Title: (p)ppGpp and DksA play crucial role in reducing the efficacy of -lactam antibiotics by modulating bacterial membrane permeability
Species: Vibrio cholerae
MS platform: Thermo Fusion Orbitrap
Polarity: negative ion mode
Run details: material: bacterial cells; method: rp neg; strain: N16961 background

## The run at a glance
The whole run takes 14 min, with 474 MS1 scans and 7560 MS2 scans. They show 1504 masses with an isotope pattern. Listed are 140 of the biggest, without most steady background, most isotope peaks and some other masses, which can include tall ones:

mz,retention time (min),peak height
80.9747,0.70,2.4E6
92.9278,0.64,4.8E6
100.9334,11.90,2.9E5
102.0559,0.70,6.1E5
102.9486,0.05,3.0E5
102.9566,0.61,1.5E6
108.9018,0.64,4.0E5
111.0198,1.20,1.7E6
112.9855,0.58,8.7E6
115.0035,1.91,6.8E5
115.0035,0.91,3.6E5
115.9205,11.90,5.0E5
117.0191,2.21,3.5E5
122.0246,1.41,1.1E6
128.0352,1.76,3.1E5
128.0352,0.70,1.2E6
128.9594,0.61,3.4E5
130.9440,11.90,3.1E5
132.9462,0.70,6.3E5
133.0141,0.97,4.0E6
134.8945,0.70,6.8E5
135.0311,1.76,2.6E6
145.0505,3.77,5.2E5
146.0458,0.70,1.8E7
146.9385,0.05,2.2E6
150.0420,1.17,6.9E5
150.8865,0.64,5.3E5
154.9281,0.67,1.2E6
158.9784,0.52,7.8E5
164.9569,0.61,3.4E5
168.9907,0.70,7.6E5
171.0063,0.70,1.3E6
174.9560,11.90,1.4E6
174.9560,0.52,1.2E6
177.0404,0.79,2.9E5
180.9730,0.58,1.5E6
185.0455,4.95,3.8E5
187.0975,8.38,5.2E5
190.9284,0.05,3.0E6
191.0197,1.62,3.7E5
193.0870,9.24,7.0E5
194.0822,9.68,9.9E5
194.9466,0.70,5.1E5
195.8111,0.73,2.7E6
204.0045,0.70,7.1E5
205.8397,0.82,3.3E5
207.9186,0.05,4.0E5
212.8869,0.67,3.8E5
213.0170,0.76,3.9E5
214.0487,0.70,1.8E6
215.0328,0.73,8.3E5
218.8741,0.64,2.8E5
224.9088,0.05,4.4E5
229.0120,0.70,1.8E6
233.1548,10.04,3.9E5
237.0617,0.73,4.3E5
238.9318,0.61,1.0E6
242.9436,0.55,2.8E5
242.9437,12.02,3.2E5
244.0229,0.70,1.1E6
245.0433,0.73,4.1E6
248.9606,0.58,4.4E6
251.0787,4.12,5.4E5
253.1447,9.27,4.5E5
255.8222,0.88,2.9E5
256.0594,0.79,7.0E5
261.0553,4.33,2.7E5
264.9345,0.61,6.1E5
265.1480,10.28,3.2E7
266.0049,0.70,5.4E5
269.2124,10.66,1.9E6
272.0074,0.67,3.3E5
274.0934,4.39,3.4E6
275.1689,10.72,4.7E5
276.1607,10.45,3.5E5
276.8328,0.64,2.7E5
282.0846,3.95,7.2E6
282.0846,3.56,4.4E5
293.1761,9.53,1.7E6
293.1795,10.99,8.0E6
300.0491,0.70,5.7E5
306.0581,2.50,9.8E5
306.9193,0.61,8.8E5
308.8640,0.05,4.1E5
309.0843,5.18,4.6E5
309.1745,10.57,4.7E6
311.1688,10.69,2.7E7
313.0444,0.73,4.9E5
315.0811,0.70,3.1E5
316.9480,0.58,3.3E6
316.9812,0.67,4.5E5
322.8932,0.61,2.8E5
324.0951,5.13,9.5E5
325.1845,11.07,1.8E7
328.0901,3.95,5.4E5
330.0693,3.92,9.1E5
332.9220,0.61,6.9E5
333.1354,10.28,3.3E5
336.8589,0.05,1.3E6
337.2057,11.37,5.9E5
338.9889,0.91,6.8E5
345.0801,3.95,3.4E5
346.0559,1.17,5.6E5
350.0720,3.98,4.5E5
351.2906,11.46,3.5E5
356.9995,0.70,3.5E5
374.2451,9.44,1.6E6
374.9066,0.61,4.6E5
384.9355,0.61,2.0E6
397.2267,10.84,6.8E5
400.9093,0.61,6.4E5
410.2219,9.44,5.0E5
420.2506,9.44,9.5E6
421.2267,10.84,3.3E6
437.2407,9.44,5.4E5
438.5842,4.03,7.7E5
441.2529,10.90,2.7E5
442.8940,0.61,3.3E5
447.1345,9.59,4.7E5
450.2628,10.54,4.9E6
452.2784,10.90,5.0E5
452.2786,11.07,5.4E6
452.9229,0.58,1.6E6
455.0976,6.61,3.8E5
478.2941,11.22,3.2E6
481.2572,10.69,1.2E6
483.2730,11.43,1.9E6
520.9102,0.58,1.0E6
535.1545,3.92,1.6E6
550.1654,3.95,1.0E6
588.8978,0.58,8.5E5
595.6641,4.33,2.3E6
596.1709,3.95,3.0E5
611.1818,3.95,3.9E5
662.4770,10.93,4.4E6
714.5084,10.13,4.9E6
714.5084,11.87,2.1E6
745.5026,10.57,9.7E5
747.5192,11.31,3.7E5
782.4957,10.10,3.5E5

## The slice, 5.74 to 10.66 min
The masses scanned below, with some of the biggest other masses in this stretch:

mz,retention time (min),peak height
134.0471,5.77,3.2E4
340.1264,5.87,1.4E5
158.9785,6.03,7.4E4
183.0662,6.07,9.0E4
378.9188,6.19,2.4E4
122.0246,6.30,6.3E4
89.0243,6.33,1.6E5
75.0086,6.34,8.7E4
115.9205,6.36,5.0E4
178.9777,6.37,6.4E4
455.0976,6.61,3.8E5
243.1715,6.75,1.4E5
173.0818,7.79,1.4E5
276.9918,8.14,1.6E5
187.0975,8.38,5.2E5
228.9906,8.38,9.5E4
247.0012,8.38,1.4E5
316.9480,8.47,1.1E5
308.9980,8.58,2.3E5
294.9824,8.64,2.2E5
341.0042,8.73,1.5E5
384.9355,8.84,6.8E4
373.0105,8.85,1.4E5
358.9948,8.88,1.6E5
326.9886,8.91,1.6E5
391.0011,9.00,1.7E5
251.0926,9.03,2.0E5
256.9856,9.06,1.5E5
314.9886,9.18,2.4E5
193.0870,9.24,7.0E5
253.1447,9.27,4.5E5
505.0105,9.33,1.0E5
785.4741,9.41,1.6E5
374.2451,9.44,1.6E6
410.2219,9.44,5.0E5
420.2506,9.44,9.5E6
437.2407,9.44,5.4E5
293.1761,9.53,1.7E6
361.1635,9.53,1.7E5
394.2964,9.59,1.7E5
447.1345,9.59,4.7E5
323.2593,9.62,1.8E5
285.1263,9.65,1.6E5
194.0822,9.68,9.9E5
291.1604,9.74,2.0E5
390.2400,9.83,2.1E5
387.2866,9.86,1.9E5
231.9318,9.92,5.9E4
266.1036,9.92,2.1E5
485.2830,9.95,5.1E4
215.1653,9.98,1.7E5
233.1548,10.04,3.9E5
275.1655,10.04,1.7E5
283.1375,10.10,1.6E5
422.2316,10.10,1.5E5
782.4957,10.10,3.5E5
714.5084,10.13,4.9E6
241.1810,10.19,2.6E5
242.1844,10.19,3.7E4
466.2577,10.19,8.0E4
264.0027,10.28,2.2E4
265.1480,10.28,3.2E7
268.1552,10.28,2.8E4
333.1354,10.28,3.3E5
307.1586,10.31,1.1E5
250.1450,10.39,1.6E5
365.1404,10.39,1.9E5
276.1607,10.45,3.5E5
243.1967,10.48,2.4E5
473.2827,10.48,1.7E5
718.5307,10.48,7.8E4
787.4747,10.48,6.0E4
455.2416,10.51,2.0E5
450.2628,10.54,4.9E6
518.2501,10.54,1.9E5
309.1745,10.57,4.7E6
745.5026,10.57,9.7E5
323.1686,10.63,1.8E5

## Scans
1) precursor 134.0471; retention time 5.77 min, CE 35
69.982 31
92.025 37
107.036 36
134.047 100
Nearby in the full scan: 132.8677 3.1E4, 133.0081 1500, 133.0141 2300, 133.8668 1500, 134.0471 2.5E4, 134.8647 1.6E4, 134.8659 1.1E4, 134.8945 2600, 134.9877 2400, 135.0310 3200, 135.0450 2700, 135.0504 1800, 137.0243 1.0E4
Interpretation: C5H4N5-; most likely C5H5N5 as [M-H]-. No structure assigned.
Chance of each structure for C5H5N5 [M-H]-:
  Adenine, Nc1nc[nH]c2ncnc1-2 0.40
  2-Aminopurine, Nc1ncc2[nH]cnc2n1 0.06
  other 0.54
Annotated peaks:
  92.025: C4H2N3- (CH2N2 lost)
  107.036: C4H3N4- (HCN lost)
  134.047: precursor

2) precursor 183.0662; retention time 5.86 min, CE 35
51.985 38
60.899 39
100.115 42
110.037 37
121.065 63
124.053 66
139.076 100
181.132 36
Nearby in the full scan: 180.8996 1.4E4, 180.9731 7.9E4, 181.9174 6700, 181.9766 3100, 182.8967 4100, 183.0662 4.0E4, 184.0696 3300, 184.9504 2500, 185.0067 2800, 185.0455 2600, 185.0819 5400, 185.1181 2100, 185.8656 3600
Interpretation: C9H11O4-; most likely C9H12O4 as [M-H]-. No structure assigned.
Annotated peaks:
  110.037: C6H6O2-•
  121.065: C8H9O- (CH2O3 lost)
  124.053: C7H8O2-•
  139.076: C8H11O2- (CO2 lost)

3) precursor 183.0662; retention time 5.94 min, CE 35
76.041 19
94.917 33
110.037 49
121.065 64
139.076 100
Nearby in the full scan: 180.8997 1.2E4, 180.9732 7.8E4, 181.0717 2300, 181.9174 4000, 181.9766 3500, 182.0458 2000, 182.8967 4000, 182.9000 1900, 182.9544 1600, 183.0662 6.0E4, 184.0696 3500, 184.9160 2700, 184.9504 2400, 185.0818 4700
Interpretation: C9H11O4-; most likely C9H12O4 as [M-H]-. No structure assigned.
Annotated peaks:
  110.037: C6H6O2-•
  121.065: C8H9O- (CH2O3 lost)
  139.076: C8H11O2- (CO2 lost)

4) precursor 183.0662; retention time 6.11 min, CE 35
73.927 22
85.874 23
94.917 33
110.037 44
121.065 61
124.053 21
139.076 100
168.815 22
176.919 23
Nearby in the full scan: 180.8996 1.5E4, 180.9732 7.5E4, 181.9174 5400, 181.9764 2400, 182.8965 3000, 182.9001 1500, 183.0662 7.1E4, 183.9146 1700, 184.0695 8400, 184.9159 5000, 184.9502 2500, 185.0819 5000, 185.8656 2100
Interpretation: C9H11O4-; most likely C9H12O4 as [M-H]-. No structure assigned.
Annotated peaks:
  110.037: C6H6O2-•
  121.065: C8H9O- (CH2O3 lost)
  124.053: C7H8O2-•
  139.076: C8H11O2- (CO2 lost)

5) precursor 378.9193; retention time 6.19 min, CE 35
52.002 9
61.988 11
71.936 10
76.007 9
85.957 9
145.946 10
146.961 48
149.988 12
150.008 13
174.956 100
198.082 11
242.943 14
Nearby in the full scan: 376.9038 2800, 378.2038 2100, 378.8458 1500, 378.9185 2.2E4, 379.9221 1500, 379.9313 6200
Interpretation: Reads as inorganic or metal-containing ion.

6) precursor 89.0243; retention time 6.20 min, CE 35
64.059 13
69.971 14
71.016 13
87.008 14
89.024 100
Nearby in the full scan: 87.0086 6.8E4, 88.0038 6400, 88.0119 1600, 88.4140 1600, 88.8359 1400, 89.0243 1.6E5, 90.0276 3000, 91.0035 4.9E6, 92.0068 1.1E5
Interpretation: Ion formula probably C3H5O3-. The call may need more than this one scan.

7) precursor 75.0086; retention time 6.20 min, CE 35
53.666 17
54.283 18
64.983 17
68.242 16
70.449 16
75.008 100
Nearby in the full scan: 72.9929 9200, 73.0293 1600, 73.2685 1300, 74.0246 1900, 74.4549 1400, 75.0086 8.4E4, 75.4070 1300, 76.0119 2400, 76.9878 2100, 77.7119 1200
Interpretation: Composition C2H3O3-; not identified further. A better scan would help confirm this.

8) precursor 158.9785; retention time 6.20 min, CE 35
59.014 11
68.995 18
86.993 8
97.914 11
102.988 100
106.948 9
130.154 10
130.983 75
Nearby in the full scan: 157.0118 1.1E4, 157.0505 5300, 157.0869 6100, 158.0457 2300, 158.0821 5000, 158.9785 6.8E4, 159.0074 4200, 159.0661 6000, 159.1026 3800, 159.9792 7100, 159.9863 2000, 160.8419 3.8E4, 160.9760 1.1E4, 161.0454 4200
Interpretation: Neutral losses: CO to 130.983. Formula: undetermined. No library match.

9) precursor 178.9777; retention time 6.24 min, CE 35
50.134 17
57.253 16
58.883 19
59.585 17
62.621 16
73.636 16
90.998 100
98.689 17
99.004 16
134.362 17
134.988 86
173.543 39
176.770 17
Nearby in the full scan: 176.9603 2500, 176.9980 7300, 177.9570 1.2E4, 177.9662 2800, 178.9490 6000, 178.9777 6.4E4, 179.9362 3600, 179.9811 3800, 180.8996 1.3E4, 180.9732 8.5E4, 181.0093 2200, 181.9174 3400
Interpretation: Reads as inorganic or metal-containing ion. A better scan would help confirm this.

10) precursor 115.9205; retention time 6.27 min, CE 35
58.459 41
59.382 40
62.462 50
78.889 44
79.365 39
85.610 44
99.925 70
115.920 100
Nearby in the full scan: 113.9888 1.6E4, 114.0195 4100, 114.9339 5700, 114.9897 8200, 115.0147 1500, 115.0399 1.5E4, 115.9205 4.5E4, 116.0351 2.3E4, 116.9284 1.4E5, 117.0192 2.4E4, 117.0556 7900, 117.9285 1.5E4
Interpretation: Reads as inorganic or metal-containing ion. A better scan would help confirm this.

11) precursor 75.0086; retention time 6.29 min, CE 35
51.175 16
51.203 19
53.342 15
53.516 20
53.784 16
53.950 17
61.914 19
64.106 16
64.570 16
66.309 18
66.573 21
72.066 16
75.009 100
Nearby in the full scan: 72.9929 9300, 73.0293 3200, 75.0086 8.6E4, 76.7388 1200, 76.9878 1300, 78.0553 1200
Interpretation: Composition C2H3O3-; not identified further. A better scan would help confirm this. Much of the strong signal is not assigned to this ion.

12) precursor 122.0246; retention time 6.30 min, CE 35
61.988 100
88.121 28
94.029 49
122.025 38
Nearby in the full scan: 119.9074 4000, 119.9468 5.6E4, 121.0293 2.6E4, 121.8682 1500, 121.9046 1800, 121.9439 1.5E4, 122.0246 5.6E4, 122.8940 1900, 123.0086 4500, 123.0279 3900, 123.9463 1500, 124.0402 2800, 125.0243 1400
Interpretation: Ion formula probably C6H4NO2-. A better scan would help confirm this. Much of the strong signal is not assigned to this ion.

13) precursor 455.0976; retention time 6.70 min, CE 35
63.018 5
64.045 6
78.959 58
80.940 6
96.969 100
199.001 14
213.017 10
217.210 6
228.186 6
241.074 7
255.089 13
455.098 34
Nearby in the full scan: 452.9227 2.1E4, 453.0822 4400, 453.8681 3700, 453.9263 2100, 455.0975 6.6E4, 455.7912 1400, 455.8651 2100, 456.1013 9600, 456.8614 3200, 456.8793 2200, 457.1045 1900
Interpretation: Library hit: flavin mononucleotide; C17H21N4O9P; [M-H]-; Cc1cc2nc3c(O)nc(=O)nc-3n(CC(O)C(O)C(O)COP(=O)(O)O)c2cc1C.
Annotated peaks:
  78.959: O3P- metaphosphate
  96.969: H2O4P- dihydrogen phosphate
  199.001: C4H8O7P- from *C(O)C(O)C(O)COP(=O)(O)O
  213.017: C5H10O7P- from *CC(O)C(O)C(O)COP(=O)(O)O
  241.074: C12H9N4O2- from *n1c2nc(=O)nc(O)c-2nc2cc(C)c(C)cc21
  255.089: C13H11N4O2- from *Cn1c2nc(=O)nc(O)c-2nc2cc(C)c(C)cc21
  455.098: precursor

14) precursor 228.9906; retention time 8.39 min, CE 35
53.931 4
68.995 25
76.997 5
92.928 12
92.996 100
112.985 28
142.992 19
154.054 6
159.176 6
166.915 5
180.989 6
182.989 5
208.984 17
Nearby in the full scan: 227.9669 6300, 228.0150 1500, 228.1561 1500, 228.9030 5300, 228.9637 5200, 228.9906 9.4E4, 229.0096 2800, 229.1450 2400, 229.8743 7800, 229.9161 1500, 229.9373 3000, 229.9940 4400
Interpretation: Neutral losses: HF to 208.984. Formula: undetermined. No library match.

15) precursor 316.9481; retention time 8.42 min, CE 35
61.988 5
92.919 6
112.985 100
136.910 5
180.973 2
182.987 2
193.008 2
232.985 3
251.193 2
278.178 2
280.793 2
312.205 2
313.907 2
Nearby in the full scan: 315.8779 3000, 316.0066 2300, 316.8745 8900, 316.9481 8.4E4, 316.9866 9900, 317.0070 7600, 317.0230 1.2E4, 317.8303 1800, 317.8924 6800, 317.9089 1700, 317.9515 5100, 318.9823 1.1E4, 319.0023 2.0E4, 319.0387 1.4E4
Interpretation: Reads as inorganic or metal-containing ion.

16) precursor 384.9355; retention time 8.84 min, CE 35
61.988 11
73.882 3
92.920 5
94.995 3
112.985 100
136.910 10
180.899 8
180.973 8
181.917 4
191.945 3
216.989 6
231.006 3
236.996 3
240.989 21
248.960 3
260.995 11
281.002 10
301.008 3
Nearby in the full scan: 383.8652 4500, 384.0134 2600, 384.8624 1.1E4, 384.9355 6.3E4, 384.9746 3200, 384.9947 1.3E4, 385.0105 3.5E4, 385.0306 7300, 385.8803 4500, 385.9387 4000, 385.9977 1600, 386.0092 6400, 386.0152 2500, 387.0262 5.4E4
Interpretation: Reads as inorganic or metal-containing ion. A better scan would help confirm this. The spectrum may be mixed.

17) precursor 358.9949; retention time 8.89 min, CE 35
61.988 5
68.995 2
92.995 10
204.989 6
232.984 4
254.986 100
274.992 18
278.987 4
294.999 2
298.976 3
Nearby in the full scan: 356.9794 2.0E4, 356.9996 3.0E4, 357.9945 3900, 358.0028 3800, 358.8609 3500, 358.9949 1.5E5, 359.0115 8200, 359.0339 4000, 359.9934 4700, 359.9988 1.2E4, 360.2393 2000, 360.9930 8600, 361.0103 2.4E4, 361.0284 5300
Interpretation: Ranked ion formulas (unconfirmed): C15H7ClF3O5- 0.15. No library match.

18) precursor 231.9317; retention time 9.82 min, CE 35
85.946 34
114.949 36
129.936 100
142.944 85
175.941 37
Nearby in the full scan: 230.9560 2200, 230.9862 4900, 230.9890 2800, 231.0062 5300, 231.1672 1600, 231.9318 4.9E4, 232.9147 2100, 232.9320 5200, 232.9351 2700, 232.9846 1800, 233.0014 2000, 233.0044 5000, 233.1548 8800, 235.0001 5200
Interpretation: Reads as inorganic or metal-containing ion.

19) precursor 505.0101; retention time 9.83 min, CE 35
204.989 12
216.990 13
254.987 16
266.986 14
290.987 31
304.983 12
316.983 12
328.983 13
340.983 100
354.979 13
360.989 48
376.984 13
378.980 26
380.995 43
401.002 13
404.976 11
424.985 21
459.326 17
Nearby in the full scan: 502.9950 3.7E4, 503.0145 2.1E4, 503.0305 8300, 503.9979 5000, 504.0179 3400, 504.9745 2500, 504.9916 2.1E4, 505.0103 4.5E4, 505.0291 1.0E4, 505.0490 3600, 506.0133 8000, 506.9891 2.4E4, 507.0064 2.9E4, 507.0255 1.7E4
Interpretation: Reads as inorganic or metal-containing ion.

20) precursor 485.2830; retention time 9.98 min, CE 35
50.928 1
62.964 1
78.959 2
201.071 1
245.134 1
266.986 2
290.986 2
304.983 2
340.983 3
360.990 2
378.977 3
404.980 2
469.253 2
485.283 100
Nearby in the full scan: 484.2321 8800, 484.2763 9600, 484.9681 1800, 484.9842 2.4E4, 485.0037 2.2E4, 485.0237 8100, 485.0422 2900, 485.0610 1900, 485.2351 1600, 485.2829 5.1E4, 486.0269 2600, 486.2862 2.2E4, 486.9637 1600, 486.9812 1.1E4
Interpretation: Ion formula probably C29H42O4P-. The spectrum may be mixed.

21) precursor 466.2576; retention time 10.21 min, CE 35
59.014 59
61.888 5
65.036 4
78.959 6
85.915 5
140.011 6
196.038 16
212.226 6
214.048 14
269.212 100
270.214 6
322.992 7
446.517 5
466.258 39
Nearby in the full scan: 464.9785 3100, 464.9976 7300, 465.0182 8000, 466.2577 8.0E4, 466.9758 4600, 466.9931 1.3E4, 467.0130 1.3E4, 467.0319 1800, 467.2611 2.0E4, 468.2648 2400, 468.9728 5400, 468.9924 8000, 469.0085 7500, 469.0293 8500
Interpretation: A weak lead: PE 16:0, C21H42NO8P, [M-H]-.
Annotated peaks:
  59.014: C2H3O2-
  78.959: O3P-
  140.011: C2H7NO4P-
  196.038: C5H11NO5P-
  214.048: C5H13NO6P-
  269.212: C16H29O3-
  466.258: precursor

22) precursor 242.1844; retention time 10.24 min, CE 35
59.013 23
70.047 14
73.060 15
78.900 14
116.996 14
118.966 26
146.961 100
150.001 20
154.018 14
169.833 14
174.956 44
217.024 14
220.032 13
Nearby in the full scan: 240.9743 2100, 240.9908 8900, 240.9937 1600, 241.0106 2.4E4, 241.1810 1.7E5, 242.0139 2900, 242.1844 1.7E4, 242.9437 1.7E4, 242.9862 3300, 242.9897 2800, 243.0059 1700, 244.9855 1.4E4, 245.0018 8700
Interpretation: Ion formula probably C14H25O3-. The selected precursor is its M+1 isotope peak.

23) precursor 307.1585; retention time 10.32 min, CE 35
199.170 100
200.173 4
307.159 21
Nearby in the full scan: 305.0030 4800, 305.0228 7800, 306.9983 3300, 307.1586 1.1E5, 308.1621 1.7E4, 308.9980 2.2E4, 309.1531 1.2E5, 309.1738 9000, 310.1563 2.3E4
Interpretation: C14H27O5S-; most likely C14H28O5S as [M-H]-. No structure assigned.
Chance of each structure for C14H28O5S [M-H]-:
  2-dodecanoyloxyethanesulfonic acid, CCCCCCCCCCCC(=O)OCCS(=O)(=O)O 0.21
  other 0.79
Annotated peaks:
  199.170: C12H23O2-
  307.159: precursor

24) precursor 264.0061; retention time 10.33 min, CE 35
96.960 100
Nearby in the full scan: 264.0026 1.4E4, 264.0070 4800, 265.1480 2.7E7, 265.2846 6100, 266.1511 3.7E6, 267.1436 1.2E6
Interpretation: Reads as inorganic or metal-containing ion. The spectrum may be mixed.

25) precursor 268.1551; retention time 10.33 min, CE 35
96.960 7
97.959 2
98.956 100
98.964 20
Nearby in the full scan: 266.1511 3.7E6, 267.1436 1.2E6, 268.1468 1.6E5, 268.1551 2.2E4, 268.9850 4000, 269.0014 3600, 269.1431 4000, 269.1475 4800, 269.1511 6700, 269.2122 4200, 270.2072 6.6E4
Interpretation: Reads as inorganic or metal-containing ion. The spectrum may be mixed.

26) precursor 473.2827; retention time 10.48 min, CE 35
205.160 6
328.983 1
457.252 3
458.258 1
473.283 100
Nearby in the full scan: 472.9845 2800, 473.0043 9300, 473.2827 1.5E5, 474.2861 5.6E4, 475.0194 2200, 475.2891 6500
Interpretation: C28H42O4P-; most likely C28H43O4P as [M-H]-. No structure assigned. A better scan would help confirm this.
Chance of each structure for C28H43O4P [M-H]-:
  bis(2,4-ditert-butylphenyl) hydrogen phosphate, CC(C)(C)c1ccc(OP(=O)(O)Oc2ccc(C(C)(C)C)cc2C(C)(C)C)c(C(C)(C)C)c1 0.39
  bis(3,5-ditert-butyl-4-hydroxyphenyl)phosphinic acid, CC(C)(C)c1cc(P(=O)(O)c2cc(C(C)(C)C)c(O)c(C(C)(C)C)c2)cc(C(C)(C)C)c1O 0.10
  bis(3,5-ditert-butylphenyl) hydrogen phosphate, CC(C)(C)c1cc(OP(=O)(O)Oc2cc(C(C)(C)C)cc(C(C)(C)C)c2)cc(C(C)(C)C)c1 0.04
  other 0.47
Annotated peaks:
  205.160: C14H21O-
  457.252: C27H38O4P- (CH4 lost)
  473.283: precursor

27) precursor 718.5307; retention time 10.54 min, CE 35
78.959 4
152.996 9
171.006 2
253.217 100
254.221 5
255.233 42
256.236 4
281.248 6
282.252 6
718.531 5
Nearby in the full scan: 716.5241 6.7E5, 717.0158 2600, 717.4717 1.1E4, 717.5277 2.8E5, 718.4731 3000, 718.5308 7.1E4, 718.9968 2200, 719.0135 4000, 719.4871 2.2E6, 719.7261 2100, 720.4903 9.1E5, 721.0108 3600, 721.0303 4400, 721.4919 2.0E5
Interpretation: Likely the lipid PE 34:1 (C39H76NO8P, [M-H]-). The selected precursor is its M+2 isotope peak.

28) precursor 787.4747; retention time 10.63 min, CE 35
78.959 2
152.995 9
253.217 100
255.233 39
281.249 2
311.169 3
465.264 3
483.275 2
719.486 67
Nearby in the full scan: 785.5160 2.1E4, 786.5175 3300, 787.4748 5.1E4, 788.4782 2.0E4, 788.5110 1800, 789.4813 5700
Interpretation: Ion formula probably C39H73NaO12P-.
Annotated peaks:
  253.217: C16H29O2-
  255.233: C16H31O2-
  719.486: C38H72O10P- (CHNaO2 lost)

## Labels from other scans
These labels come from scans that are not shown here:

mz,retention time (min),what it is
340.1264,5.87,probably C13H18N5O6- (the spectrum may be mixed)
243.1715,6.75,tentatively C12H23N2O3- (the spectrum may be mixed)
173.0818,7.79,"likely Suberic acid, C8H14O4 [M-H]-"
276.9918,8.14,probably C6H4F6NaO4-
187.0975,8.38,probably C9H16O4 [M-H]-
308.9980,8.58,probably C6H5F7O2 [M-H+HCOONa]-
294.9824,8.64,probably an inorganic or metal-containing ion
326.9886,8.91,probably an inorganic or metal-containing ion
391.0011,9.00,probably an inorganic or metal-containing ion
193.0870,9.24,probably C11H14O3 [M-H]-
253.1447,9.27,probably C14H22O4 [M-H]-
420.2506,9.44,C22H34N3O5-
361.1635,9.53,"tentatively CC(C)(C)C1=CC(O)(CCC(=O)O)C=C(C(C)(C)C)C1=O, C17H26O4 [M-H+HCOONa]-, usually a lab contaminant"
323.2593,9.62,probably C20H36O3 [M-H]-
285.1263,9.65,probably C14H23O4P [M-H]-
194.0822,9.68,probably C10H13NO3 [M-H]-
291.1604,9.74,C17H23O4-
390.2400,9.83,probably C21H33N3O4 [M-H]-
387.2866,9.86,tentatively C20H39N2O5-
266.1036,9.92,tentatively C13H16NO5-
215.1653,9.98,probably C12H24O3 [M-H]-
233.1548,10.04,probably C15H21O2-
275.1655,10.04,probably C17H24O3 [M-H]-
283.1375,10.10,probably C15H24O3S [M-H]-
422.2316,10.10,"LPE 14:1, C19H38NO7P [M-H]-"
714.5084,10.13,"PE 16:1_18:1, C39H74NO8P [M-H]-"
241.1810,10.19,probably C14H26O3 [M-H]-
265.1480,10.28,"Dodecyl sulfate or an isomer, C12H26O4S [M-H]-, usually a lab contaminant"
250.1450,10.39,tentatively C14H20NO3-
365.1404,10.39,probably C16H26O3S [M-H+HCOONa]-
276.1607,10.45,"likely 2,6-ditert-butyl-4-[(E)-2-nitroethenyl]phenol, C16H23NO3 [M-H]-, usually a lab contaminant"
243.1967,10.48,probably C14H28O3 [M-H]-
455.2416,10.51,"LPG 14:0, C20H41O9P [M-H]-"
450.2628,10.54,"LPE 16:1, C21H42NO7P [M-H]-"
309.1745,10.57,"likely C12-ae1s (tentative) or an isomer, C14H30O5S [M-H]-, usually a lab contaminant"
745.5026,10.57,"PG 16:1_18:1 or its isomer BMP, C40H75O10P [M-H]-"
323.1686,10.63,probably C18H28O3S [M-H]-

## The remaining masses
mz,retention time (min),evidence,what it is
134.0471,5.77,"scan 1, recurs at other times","probably C5H5N5 [M-H]- (perhaps background, or a peak's tail)"
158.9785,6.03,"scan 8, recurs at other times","unlabelled (perhaps background, or a peak's tail)"
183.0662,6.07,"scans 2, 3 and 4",probably C9H12O4 [M-H]-
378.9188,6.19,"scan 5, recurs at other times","probably an inorganic or metal-containing ion (perhaps background, or a peak's tail)"
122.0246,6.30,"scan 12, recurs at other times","tentatively C6H4NO2- (the spectrum may be mixed) (perhaps background, or a peak's tail)"
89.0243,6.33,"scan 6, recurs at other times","tentatively C3H5O3- (perhaps background, or a peak's tail)"
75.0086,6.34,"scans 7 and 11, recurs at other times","probably C2H3O3- (perhaps background, or a peak's tail)"
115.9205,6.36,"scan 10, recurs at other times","probably an inorganic or metal-containing ion (perhaps background, or a peak's tail)"
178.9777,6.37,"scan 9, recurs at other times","probably an inorganic or metal-containing ion (perhaps background, or a peak's tail)"
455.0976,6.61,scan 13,"putatively flavin mononucleotide, C17H21N4O9P [M-H]-"
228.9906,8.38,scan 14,unlabelled
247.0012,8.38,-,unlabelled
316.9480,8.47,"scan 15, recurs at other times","probably an inorganic or metal-containing ion (perhaps background, or a peak's tail)"
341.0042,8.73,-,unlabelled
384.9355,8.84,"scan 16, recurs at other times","probably an inorganic or metal-containing ion (perhaps background, or a peak's tail)"
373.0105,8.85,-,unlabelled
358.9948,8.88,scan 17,unlabelled
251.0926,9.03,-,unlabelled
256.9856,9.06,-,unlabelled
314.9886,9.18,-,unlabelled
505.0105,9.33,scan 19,probably an inorganic or metal-containing ion
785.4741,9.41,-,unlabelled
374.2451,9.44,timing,probably [M-H]- of the molecule that gives 420.2506 (C21H33N3O3)
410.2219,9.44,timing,probably [M+Cl]- of the molecule that gives 420.2506 (C21H33N3O3)
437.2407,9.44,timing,probably [M+NO3]- of the molecule that gives 420.2506 (C21H33N3O3)
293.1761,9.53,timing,"probably [M-H]- of the molecule that gives 361.1635 (tentatively CC(C)(C)C1=CC(O)(CCC(=O)O)C=C(C(C)(C)C)C1=O), usually a lab contaminant"
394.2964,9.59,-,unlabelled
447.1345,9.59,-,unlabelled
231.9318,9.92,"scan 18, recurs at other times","probably an inorganic or metal-containing ion (perhaps background, or a peak's tail)"
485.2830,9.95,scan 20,tentatively C29H42O4P- (the spectrum may be mixed)
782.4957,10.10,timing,probably [M-H+HCOONa]- of the molecule that gives 714.5084 (PE 16:1_18:1)
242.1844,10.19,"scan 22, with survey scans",probably an isotope peak of 241.1810
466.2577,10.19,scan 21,"tentatively PE 16:0, C21H42NO8P [M-H]-"
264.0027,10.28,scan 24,probably an inorganic or metal-containing ion
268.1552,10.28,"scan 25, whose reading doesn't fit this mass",unlabelled
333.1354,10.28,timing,"probably [M-H+HCOONa]- of the molecule that gives 265.1480 (Dodecyl sulfate or an isomer), usually a lab contaminant"
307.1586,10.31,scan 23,probably C14H28O5S [M-H]-
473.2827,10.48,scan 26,probably C28H43O4P [M-H]-
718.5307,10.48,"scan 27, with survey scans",probably an isotope peak of 716.5240
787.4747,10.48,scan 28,tentatively C39H73NaO12P-
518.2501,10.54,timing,probably [M-H+HCOONa]- of the molecule that gives 450.2628 (LPE 16:1)

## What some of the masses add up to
- At 9.44 min, 4 masses probably come from one molecule, C21H33N3O3: 420.2506 [M+HCOO]-, 374.2451 [M-H]-, 410.2219 [M+Cl]- and 437.2407 [M+NO3]-.
- At 9.53 min, 2 masses probably come from one molecule, tentatively CC(C)(C)C1=CC(O)(CCC(=O)O)C=C(C(C)(C)C)C1=O (C17H26O4), usually a lab contaminant: 361.1635 [M-H+HCOONa]- and 293.1761 [M-H]-.
- At 10.13 min, 2 masses probably come from one molecule, PE 16:1_18:1 (C39H74NO8P): 714.5084 [M-H]- and 782.4957 [M-H+HCOONa]-.
- At 10.28 min, 2 masses probably come from one molecule, Dodecyl sulfate or an isomer (C12H26O4S), usually a lab contaminant: 265.1480 [M-H]- and 333.1354 [M-H+HCOONa]-.
- At 10.54 min, 2 masses probably come from one molecule, LPE 16:1 (C21H42NO7P): 450.2628 [M-H]- and 518.2501 [M-H+HCOONa]-.